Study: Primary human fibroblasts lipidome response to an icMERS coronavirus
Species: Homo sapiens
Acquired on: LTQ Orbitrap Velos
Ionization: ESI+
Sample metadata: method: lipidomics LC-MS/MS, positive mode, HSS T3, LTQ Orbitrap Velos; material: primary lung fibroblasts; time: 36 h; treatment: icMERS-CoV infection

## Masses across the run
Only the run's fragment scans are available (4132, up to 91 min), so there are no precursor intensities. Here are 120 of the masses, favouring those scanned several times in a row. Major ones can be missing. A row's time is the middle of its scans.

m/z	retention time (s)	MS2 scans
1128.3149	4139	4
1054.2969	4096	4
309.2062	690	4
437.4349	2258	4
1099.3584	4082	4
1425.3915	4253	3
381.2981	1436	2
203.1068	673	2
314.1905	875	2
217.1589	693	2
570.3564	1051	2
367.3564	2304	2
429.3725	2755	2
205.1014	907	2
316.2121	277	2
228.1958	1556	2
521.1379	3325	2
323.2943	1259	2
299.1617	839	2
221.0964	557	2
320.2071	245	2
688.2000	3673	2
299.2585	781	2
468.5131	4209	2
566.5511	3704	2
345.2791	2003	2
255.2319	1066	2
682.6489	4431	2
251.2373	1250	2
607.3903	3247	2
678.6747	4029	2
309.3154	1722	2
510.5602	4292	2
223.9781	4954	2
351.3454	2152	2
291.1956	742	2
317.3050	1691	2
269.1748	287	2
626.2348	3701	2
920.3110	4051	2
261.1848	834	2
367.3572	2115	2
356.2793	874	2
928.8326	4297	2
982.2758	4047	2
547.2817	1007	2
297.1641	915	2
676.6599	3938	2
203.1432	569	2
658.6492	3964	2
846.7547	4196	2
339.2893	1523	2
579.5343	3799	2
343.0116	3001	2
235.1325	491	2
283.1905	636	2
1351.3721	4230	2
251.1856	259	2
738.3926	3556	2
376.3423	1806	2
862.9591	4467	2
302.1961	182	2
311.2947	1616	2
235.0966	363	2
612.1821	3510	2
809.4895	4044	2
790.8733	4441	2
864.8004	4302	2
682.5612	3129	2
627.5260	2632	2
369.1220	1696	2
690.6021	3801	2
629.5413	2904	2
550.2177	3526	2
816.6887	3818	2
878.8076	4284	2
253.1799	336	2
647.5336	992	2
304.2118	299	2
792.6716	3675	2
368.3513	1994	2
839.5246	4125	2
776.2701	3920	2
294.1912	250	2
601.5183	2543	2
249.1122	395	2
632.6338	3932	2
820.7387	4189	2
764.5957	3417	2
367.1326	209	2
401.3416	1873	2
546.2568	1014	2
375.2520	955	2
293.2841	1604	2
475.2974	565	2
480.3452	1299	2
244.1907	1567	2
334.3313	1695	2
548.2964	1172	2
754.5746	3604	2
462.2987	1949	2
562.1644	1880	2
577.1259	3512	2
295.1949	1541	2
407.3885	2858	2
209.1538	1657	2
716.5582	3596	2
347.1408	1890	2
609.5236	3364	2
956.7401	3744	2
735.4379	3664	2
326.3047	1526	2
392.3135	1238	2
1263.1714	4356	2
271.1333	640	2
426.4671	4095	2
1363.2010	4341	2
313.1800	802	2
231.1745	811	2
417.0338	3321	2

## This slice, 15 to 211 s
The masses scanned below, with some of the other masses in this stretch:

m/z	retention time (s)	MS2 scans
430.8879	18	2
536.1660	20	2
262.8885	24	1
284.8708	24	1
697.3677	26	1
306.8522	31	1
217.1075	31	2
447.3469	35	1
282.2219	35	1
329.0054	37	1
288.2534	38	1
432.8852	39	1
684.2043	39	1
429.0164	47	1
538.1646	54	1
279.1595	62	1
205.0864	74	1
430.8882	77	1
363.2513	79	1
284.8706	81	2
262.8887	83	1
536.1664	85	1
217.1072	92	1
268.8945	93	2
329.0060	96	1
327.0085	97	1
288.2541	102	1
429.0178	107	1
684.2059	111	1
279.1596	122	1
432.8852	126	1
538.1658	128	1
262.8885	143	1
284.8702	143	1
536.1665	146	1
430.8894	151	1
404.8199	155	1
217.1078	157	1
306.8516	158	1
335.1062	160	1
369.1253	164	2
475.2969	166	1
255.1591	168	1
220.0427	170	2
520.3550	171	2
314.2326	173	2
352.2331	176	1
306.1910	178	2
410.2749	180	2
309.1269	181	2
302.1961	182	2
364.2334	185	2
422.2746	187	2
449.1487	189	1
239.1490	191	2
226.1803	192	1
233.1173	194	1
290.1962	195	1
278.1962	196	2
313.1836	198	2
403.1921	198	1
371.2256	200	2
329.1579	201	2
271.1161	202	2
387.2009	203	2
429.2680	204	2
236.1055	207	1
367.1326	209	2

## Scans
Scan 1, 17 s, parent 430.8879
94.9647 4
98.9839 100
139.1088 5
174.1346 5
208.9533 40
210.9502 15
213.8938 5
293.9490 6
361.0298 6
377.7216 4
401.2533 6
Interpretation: Reads as inorganic or metal-containing ion.

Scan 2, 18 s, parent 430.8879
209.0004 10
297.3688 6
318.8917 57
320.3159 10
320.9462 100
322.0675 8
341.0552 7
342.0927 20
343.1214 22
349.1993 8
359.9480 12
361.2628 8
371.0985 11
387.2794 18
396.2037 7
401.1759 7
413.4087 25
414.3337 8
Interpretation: Reads as inorganic or metal-containing ion. This scan alone may not settle the call.

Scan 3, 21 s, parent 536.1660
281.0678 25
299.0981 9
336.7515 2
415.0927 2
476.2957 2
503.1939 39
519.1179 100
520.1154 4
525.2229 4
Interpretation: Reads as siloxane background ion. This scan alone may not settle the call.

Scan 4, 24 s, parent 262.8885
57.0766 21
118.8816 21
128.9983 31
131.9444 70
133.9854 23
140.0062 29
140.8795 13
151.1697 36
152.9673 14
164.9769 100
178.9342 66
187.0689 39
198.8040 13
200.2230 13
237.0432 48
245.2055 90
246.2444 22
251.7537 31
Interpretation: Reads as inorganic or metal-containing ion. This scan alone may not settle the call.

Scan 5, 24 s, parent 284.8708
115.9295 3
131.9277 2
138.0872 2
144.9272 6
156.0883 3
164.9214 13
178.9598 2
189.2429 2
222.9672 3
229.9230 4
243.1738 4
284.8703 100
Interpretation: Reads as inorganic or metal-containing ion.

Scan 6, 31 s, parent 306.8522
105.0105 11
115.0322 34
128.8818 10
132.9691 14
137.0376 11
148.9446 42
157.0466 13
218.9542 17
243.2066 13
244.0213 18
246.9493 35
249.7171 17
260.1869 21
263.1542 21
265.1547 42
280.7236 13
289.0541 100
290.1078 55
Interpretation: Reads as inorganic or metal-containing ion. This scan alone may not settle the call.

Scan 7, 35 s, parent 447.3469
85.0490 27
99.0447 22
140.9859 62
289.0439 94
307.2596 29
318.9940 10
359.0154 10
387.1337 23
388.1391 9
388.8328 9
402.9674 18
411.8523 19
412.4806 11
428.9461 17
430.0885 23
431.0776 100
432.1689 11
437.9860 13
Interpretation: Tentative composition C28H47O4+. Much of the strong signal is not assigned to this ion.

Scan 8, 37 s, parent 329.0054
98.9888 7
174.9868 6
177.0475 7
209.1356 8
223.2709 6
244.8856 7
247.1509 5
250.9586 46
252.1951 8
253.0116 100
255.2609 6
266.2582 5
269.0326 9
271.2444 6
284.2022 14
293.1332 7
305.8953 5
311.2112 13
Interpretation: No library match. Formula candidates: C12H10O9P+ 0.14. Mass differences fit C6H6 to 250.9586.

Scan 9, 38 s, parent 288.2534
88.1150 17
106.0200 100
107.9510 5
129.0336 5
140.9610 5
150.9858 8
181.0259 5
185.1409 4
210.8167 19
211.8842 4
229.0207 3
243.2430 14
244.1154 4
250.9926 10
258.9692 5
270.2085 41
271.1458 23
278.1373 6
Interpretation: Tentative composition C16H34NO3+. Much of the strong signal is not assigned to this ion.

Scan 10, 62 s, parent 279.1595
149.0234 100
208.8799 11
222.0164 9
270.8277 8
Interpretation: Ion C16H23O4+, likely [M+H]+ of C16H22O4; structure open.
Peak formulas, by exact mass:
  m/z 149.0234 C8H5O3+ (C8H18O lost)
Possible structures for C16H22O4 [M+H]+ (probability):
  Dibutyl phthalate, CCCCOC(=O)c1ccccc1C(=O)OCCCC: 0.30
  Diisobutyl phthalate, CC(C)COC(=O)c1ccccc1C(=O)OCC(C)C: 0.06
  Octyl hydrogen phthalate, CCCCCCCCOC(=O)c1ccccc1C(=O)O: 0.05
  not listed: 0.59

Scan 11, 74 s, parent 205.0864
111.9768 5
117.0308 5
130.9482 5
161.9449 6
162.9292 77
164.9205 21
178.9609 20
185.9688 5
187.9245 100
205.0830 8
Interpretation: Reads as inorganic or metal-containing ion.

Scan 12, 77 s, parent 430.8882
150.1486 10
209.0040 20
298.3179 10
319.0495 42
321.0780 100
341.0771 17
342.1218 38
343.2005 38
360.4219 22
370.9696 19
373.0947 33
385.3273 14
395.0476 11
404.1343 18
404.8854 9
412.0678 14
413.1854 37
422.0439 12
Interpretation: Reads as inorganic or metal-containing ion. This scan alone may not settle the call.

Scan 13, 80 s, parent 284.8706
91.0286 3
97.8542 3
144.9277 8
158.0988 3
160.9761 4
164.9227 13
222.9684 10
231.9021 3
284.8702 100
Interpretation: Reads as inorganic or metal-containing ion.

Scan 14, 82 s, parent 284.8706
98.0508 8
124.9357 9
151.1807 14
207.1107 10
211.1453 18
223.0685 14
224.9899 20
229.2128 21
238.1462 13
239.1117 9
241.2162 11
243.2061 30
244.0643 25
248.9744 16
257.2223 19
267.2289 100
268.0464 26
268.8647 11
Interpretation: Reads as inorganic or metal-containing ion. This scan alone may not settle the call.

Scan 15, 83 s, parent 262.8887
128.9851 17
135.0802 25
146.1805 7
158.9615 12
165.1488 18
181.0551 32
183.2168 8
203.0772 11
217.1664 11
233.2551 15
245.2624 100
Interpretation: Reads as inorganic or metal-containing ion. This scan alone may not settle the call.

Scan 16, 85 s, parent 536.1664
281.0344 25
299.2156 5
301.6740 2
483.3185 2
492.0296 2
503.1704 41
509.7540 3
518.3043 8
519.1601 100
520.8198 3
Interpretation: Reads as siloxane background ion. This scan alone may not settle the call.

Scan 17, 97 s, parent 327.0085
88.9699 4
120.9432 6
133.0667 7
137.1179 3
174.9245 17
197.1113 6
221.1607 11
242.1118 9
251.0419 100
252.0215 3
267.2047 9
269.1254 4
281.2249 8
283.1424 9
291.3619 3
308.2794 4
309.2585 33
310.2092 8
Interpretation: Tentative composition C9H19Cl3O4P+. This scan alone may not settle the call. Much of the strong signal is not assigned to this ion.

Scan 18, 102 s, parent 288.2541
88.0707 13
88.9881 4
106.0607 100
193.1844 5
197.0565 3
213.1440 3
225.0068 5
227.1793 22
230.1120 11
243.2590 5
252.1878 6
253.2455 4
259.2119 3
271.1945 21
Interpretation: The ion is C16H34NO3+. This scan alone may not settle the call. Much of the strong signal is not assigned to this ion.

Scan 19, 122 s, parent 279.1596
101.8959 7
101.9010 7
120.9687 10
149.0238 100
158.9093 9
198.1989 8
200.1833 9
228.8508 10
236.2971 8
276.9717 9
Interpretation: Ion C16H23O4+, likely [M+H]+ of C16H22O4; structure open.
Peak formulas, by exact mass:
  m/z 149.0238 C8H5O3+ (C8H18O lost)
Possible structures for C16H22O4 [M+H]+ (probability):
  Octyl hydrogen phthalate, CCCCCCCCOC(=O)c1ccccc1C(=O)O: 0.18
  Dibutyl phthalate, CCCCOC(=O)c1ccccc1C(=O)OCCCC: 0.04
  Diisobutyl phthalate, CC(C)COC(=O)c1ccccc1C(=O)OCC(C)C: 0.04
  not listed: 0.74

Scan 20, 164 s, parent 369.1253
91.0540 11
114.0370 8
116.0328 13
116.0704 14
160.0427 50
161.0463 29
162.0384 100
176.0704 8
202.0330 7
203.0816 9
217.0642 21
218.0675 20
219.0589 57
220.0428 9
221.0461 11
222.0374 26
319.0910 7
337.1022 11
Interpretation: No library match. Formula: undetermined. Low-mass fragments fit 116.0704 C5H10NO2+, 91.0540 C7H7+.

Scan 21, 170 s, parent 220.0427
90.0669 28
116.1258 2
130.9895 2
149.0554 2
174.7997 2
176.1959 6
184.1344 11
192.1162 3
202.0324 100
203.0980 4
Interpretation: Ion C11H10NO2S+, likely [M+H]+ of C11H9NO2S; structure open.
Peak formulas, by exact mass:
  m/z 202.0324 C11H8NOS+ (H2O lost)

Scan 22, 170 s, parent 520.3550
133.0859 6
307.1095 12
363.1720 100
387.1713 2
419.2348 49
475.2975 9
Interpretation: Ion C30H51NO4P+, likely [M+NH4]+ of C30H47O4P; structure open.
Peak formulas, by exact mass:
  m/z 475.2975 C28H44O4P+ (C2H7N lost)
  m/z 419.2348 C24H36O4P+ (C6H15N lost)
  m/z 363.1720 C20H28O4P+ (C10H23N lost)
  m/z 307.1095 C16H20O4P+
Possible structures for C30H47O4P [M+NH4]+ (probability):
  bis(2,4-ditert-butylphenyl) ethyl phosphate, CCOP(=O)(Oc1ccc(C(C)(C)C)cc1C(C)(C)C)Oc1ccc(C(C)(C)C)cc1C(C)(C)C: 0.37
  not listed: 0.63

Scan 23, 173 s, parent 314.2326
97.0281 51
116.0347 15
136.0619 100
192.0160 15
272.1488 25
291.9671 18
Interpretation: Tentative composition C17H32NO4+. This scan alone may not settle the call.

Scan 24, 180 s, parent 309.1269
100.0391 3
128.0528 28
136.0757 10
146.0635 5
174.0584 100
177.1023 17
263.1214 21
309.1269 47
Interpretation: Likely benzylpenilloic acid, CC1(C)SC(CNC(=O)Cc2ccccc2)NC1C(=O)O (C15H20N2O3S, [M+H]+). Class: Carboxylic acids and derivatives.
Peak formulas, by exact mass:
  m/z 309.1269 C15H21N2O3S+ (precursor)
  m/z 263.1214 C14H19N2OS+ (CH2O2 lost)
  m/z 177.1023 C10H13N2O+ (C5H8O2S lost)
  m/z 174.0584 C7H12NO2S+ (*CC1NC(C(=O)O)C(C)(C)S1)
  m/z 146.0635 C6H12NOS+ (C9H9NO2 lost)
  m/z 136.0757 C8H10NO+ (*NC(=O)Cc1ccccc1)
  m/z 128.0528 C6H10NS+ (C9H11NO3 lost)
Possible structures for C15H20N2O3S [M+H]+ (probability):
  benzylpenilloic acid, CC1(C)SC(CNC(=O)Cc2ccccc2)NC1C(=O)O: 0.78
  not listed: 0.22

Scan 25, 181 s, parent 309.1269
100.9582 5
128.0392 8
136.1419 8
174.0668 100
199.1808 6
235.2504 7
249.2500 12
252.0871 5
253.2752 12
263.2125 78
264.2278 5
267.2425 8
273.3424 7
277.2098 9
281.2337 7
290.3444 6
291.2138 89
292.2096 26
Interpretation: The ion is C15H21N2O3S+. This scan alone may not settle the call. Much of the strong signal is not assigned to this ion.

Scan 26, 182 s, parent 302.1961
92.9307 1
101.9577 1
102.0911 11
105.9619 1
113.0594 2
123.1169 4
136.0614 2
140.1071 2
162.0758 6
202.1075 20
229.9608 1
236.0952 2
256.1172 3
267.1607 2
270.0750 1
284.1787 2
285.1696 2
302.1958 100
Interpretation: Tentative composition C15H28NO5+.
Peak formulas, by exact mass:
  m/z 302.1958 C15H28NO5+ (precursor)
  m/z 285.1696 C15H25O5+ (NH3 lost)
  m/z 202.1075 C9H16NO4+ (C6H12O lost)
  m/z 162.0758 C6H12NO4+ (C9H16O lost)
  m/z 140.1071 C8H14NO+ (C7H14O4 lost)
  m/z 136.0614 C4H10NO4+ (C11H18O lost)
  m/z 123.1169 C9H15+ (C6H13NO5 lost)
  m/z 113.0594 C6H9O2+ (C9H19NO3 lost)
  m/z 102.0911 C5H12NO+

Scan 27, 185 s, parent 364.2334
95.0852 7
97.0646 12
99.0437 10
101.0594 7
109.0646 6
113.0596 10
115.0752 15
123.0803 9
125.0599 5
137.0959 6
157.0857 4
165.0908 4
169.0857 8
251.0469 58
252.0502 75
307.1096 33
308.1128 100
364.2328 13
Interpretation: Tentative composition C17H34NO7+. Much of the strong signal is not assigned to this ion.

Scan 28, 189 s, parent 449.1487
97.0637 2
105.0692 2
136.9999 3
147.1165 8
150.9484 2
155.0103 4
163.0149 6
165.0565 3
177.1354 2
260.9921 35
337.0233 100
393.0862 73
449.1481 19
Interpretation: [M+H]+ of C19H30O8P2; best candidate, uncertain: CC(C)(C)c1ccc(OP2(=O)OCC3(COP(=O)(O)OC3)CO2)c(C(C)(C)C)c1.
Peak formulas, by exact mass:
  m/z 449.1481 C19H31O8P2+ (precursor)
  m/z 393.0862 C15H23O8P2+ (C4H8 lost)
  m/z 337.0233 C11H15O8P2+ (C8H16 lost)
  m/z 260.9921 C5H11O8P2+ (C14H20 lost)
  m/z 163.0149 C5H8O4P+
  m/z 147.1165 C11H15+
Possible structures for C19H30O8P2 [M+H]+ (probability):
  CC(C)(C)c1ccc(OP2(=O)OCC3(COP(=O)(O)OC3)CO2)c(C(C)(C)C)c1: 0.50
  not listed: 0.50

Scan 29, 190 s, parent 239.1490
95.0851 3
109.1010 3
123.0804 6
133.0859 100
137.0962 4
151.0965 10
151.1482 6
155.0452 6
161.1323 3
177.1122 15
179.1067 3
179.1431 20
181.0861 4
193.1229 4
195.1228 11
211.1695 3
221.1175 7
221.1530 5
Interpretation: Likely pentaethylene glycol, OCCOCCOCCOCCOCCO (C10H22O6, [M+H]+).
Peak formulas, by exact mass:
  m/z 195.1228 C8H19O5+ (C2H4O lost)
  m/z 177.1122 C8H17O4+ (*CCOCCOCCOCCO)
  m/z 151.0965 C6H15O4+ (*OCCOCCOCCO)
  m/z 133.0859 C6H13O3+ (*CCOCCOCCO)
  m/z 123.0804 C8H11O+
Possible structures for C10H22O6 [M+H]+ (probability):
  pentaethylene glycol, OCCOCCOCCOCCOCCO: 0.86
  not listed: 0.14

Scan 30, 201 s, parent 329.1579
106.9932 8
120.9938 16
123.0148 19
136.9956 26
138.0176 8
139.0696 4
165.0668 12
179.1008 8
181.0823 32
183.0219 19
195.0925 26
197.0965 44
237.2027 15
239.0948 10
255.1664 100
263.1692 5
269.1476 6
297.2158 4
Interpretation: Tentative composition C15H22N4NaO3+. Much of the strong signal is not assigned to this ion.

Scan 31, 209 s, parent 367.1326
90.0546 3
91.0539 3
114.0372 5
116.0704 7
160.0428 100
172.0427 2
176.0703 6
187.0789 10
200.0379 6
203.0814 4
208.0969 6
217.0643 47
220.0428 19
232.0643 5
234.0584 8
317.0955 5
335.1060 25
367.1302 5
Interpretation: Likely COC(=O)C(NC(=O)Cc1ccccc1)C1NC(C(=O)O)C(C)(C)S1 (C17H22N2O5S, [M+H]+). Class: Carboxylic acids and derivatives.
Peak formulas, by exact mass:
  m/z 367.1302 C17H23N2O5S+ (precursor)
  m/z 335.1060 C16H19N2O4S+ (CH4O lost)
  m/z 317.0955 C16H17N2O3S+
  m/z 234.0584 C12H12NO2S+ (C5H11NO3 lost)
  m/z 232.0643 C9H14NO4S+ (*C(C(=O)OC)C1NC(C(=O)O)C(C)(C)S1)
  m/z 220.0428 C11H10NO2S+ (C6H13NO3 lost)
  m/z 208.0969 C11H14NO3+ (*C(NC(=O)Cc1ccccc1)C(=O)OC)
  m/z 203.0814 C11H11N2O2+ (C6H12O3S lost)
  m/z 200.0379 C8H10NO3S+ (C9H13NO2 lost)
  m/z 187.0789 C9H15O2S+ (C8H8N2O3 lost)
  m/z 176.0703 C10H10NO2+ (C7H13NO3S lost)
  m/z 160.0428 C6H10NO2S+ (*C1NC(C(=O)O)C(C)(C)S1)
  m/z 116.0704 C5H10NO2+
  m/z 114.0372 C5H8NS+
Possible structures for C17H22N2O5S [M+H]+ (probability):
  COC(=O)C(NC(=O)Cc1ccccc1)C1NC(C(=O)O)C(C)(C)S1: 0.72
  not listed: 0.28

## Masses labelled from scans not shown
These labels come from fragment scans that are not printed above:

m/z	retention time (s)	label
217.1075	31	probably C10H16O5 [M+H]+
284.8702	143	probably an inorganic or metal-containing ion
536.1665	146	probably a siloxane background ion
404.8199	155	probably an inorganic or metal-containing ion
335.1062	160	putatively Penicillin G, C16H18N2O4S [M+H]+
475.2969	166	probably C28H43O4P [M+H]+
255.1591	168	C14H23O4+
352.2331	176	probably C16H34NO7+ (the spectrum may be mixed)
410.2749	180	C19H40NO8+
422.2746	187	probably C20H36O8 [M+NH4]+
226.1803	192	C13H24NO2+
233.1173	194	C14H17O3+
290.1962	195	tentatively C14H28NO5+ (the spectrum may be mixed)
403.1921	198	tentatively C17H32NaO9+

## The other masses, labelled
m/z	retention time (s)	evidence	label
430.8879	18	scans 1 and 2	probably an inorganic or metal-containing ion
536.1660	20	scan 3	probably a siloxane background ion
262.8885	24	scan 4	probably an inorganic or metal-containing ion
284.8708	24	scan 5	probably an inorganic or metal-containing ion
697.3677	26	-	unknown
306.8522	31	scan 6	probably an inorganic or metal-containing ion
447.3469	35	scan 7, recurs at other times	tentatively C28H47O4+ (the spectrum may be mixed) (perhaps background, or a peak's tail)
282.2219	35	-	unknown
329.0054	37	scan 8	unknown
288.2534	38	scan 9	tentatively C16H34NO3+ (the spectrum may be mixed)
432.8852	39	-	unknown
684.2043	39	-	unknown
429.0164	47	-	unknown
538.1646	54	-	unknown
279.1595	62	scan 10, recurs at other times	probably C16H22O4 [M+H]+ (perhaps background, or a peak's tail)
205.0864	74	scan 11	probably an inorganic or metal-containing ion
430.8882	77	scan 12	probably an inorganic or metal-containing ion
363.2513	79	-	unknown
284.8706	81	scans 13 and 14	probably an inorganic or metal-containing ion
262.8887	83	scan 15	probably an inorganic or metal-containing ion
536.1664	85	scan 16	probably a siloxane background ion
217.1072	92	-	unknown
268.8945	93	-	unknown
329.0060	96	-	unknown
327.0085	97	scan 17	tentatively C9H19Cl3O4P+ (the spectrum may be mixed)
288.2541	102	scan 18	probably C16H34NO3+ (the spectrum may be mixed)
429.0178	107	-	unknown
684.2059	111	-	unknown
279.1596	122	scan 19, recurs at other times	probably C16H22O4 [M+H]+ (perhaps background, or a peak's tail)
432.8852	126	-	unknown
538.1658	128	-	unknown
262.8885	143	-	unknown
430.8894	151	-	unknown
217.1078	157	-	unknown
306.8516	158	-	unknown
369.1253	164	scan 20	unknown
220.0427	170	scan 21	probably C11H9NO2S [M+H]+
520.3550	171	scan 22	probably C30H47O4P [M+NH4]+
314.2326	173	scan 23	tentatively C17H32NO4+
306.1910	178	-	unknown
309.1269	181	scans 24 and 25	likely benzylpenilloic acid, C15H20N2O3S [M+H]+
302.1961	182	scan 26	tentatively C15H28NO5+
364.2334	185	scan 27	tentatively C17H34NO7+ (the spectrum may be mixed)
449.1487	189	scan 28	tentatively CC(C)(C)c1ccc(OP2(=O)OCC3(COP(=O)(O)OC3)CO2)c(C(C)(C)C)c1, C19H30O8P2 [M+H]+, usually a lab contaminant
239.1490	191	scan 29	likely pentaethylene glycol, C10H22O6 [M+H]+, usually a lab contaminant
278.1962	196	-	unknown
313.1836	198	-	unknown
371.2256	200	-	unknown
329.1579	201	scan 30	tentatively C15H22N4NaO3+ (the spectrum may be mixed)
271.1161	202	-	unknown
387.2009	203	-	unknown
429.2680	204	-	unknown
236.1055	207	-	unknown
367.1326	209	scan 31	likely COC(=O)C(NC(=O)Cc1ccccc1)C1NC(C(=O)O)C(C)(C)S1, C17H22N2O5S [M+H]+